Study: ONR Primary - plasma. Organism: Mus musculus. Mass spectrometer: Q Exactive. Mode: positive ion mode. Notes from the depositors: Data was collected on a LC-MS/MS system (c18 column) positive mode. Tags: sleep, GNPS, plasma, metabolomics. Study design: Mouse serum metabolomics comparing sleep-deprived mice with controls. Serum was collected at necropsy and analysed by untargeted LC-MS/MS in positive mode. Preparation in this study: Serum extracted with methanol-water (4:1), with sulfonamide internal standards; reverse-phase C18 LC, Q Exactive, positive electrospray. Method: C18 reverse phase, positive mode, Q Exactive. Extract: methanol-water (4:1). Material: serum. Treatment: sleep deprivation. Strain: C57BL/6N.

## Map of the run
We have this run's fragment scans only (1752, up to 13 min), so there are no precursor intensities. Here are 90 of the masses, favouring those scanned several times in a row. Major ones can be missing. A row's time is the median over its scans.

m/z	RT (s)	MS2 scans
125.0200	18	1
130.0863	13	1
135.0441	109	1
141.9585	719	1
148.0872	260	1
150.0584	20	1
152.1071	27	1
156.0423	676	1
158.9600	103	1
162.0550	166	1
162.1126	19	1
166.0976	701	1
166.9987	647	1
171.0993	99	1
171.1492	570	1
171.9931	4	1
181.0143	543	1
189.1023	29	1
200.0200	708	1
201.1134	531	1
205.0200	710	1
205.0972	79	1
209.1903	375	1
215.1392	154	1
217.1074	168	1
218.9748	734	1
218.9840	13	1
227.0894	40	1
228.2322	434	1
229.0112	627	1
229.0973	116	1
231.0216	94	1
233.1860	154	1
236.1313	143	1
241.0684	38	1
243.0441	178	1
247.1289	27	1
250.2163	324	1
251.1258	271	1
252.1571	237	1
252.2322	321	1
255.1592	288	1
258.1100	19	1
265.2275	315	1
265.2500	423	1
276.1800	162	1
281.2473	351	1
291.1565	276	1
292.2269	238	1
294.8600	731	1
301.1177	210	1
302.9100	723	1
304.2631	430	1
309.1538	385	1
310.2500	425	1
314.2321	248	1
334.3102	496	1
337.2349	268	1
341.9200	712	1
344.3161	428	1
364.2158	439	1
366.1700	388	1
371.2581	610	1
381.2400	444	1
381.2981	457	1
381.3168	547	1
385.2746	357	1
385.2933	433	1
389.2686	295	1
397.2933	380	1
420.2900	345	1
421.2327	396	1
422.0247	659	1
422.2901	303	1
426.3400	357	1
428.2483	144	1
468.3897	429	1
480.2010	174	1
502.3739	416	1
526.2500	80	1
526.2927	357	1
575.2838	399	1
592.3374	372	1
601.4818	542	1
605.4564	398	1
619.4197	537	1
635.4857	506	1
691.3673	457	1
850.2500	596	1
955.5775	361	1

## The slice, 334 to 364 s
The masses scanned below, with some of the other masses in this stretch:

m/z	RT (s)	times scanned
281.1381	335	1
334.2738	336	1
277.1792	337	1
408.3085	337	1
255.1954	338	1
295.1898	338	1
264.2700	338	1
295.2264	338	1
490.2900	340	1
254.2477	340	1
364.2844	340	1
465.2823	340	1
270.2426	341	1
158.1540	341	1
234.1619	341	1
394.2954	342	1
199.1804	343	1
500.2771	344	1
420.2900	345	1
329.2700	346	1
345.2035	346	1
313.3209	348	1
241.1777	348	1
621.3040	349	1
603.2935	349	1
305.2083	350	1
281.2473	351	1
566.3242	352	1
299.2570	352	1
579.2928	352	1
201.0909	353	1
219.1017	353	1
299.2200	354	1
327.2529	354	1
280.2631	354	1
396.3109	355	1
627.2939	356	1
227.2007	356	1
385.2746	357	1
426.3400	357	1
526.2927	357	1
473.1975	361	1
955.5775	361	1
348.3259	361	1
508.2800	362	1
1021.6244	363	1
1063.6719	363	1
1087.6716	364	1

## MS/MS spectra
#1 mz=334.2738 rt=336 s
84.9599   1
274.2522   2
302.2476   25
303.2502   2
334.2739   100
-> C21H36NO2+; most likely C21H35NO2 as [M+H]+. No structure assigned.

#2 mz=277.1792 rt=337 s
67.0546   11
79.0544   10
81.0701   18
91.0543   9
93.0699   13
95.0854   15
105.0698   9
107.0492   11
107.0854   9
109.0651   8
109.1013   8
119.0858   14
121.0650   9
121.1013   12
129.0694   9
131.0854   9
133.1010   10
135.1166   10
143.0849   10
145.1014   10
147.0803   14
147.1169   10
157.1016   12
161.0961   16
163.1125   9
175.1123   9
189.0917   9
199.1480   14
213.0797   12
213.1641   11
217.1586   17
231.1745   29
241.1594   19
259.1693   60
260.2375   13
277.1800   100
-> Composition C17H25O3+; not identified further.

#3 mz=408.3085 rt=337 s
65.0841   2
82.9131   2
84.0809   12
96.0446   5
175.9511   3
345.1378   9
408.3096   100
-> Small ions: 96.0446 C5H6NO+, 84.0809 C5H10N+. Commonly read as 84.0809 (lysine or pipecolate immonium), though other structures fit.

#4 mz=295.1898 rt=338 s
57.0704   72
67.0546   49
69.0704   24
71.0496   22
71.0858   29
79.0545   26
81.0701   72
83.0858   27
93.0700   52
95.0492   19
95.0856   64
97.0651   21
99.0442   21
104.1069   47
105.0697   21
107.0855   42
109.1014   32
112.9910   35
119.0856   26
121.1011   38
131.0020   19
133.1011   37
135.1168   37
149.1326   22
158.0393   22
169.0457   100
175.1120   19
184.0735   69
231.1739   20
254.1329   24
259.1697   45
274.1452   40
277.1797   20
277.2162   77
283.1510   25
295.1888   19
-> Neutral losses: H2O to 277.1797, 2 H2O to 259.1697, CH2O2 + H2O to 231.1739, C6H10O4 to 149.1326. Small ions: 95.0856 C7H11+, 93.0700 C7H9+, 81.0701 C6H9+, 67.0546 C5H7+, 57.0704 C4H9+.

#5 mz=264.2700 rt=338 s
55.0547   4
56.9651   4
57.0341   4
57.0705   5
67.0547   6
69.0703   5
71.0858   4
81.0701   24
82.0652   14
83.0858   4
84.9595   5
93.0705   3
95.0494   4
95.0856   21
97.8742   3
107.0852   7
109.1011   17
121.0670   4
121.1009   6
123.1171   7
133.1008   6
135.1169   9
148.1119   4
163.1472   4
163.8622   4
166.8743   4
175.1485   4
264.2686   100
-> Composition C18H34N+; not identified further.

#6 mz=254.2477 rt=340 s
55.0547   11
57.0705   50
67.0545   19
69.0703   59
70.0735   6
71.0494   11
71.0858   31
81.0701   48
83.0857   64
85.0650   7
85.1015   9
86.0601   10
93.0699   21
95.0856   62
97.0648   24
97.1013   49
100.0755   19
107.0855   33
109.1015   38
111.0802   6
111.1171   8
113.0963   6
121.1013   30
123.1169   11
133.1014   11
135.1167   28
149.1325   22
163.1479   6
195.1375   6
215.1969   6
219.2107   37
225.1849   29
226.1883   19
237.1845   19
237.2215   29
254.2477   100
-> Composition C16H32NO+; not identified further.

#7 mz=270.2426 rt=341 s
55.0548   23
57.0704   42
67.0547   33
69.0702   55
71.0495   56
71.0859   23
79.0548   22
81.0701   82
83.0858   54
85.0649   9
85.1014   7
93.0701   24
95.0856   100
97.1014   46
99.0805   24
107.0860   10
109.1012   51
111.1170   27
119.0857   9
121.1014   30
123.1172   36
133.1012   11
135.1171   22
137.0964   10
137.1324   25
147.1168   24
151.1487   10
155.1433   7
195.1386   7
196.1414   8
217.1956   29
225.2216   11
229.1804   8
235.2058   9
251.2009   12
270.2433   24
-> Composition C16H32NO2+; not identified further.

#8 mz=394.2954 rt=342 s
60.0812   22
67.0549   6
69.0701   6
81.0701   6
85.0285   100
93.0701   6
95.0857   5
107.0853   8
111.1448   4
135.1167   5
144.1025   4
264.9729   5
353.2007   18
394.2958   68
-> Composition C23H40NO4+; not identified further. Class: Fatty Acyls.

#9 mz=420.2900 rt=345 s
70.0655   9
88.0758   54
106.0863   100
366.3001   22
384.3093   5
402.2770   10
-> Small ions: 106.0863 C4H12NO2+, 88.0758 C4H10NO+, 70.0655 C4H8N+. Ranked ion formulas (unconfirmed): C28H38NO2+ 0.95.

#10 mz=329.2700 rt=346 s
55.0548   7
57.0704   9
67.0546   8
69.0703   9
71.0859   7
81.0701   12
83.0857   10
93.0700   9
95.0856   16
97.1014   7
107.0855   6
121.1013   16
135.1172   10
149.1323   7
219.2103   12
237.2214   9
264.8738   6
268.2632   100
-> Composition C19H37O4+; not identified further.

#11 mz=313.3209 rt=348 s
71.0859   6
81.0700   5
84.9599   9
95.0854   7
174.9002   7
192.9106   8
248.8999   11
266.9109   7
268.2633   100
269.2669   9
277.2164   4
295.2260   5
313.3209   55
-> Neutral losses: C2H7N to 268.2633. Likely N-[3-(dimethylamino)propyl]tetradecanamide, CCCCCCCCCCCCCC(=O)NCCCN(C)C or a close isomer (C19H40N2O, [M+H]+). A better scan would help confirm this.

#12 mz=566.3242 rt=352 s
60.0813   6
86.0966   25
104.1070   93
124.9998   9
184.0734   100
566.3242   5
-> Composition C28H50NNaO7P+; not identified further. Class: Glycerophospholipids.

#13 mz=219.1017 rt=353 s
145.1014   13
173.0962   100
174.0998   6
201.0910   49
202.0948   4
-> C13H15O3+; most likely C13H14O3 as [M+H]+. No structure assigned.

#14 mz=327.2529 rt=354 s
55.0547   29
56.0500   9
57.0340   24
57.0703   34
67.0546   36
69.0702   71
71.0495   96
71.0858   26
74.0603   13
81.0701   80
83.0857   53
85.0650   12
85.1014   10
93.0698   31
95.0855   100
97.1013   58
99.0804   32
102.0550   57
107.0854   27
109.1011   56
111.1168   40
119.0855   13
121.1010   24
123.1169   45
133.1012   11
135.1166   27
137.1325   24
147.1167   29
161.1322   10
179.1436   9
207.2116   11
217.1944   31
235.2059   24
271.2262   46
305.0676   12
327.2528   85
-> Composition C19H35O4+; not identified further.

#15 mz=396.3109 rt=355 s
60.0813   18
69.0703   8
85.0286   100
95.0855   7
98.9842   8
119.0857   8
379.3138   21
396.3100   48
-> Composition C23H42NO4+; not identified further. Class: Fatty Acyls.

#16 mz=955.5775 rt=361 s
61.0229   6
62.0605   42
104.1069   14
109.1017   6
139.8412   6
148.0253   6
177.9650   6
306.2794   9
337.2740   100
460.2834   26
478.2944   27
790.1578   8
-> Composition C46H89N2O14P2+; not identified further. Class: Glycerophospholipids.

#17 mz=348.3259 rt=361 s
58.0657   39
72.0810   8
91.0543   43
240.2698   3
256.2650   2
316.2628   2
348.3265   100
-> Composition C23H42NO+; not identified further.

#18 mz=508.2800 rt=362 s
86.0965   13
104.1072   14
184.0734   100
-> Small ions: 104.1072 C5H14NO+, 86.0965 C5H12N+.

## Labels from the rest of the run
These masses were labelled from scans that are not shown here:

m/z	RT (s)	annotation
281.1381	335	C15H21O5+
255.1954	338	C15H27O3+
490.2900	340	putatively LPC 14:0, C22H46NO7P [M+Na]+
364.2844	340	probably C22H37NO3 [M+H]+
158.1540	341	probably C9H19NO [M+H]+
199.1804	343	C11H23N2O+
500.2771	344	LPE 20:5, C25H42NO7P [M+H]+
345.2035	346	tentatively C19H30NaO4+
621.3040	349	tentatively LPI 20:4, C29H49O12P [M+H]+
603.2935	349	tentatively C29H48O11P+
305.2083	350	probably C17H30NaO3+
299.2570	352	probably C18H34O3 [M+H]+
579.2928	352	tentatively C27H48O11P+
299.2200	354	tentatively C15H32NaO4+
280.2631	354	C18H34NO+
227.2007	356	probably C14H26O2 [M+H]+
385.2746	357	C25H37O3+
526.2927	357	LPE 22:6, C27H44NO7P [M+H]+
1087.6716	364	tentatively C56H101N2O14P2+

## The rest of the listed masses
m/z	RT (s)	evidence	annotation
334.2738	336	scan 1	probably C21H35NO2 [M+H]+
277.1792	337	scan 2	C17H25O3+
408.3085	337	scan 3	unlabelled
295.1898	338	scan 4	unlabelled
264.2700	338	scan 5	C18H34N+
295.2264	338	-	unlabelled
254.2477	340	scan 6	C16H32NO+
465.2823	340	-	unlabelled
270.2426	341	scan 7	C16H32NO2+
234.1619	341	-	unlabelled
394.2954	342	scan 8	C23H40NO4+
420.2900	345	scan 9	unlabelled
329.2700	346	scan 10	probably C19H37O4+
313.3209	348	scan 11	likely N-[3-(dimethylamino)propyl]tetradecanamide or an isomer, C19H40N2O [M+H]+, usually a lab contaminant
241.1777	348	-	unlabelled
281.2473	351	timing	probably [M+H-H2O]+ of the molecule that gives 299.2570 (C18H34O3)
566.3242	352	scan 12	C28H50NNaO7P+
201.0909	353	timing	probably [M+H-H2O]+ of the molecule that gives 219.1017 (C13H14O3)
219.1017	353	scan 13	probably C13H14O3 [M+H]+
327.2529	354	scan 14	C19H35O4+
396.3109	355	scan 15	C23H42NO4+
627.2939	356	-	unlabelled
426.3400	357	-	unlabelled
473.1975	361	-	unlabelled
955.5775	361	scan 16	C46H89N2O14P2+
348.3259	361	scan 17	C23H42NO+
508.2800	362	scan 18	unlabelled
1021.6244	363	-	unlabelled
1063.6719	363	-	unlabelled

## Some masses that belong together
- At 352 s, 2 masses probably come from one molecule, C18H34O3: 299.2570 [M+H]+ and 281.2473 [M+H-H2O]+.
- At 353 s, 2 masses probably come from one molecule, C13H14O3: 219.1017 [M+H]+ and 201.0909 [M+H-H2O]+.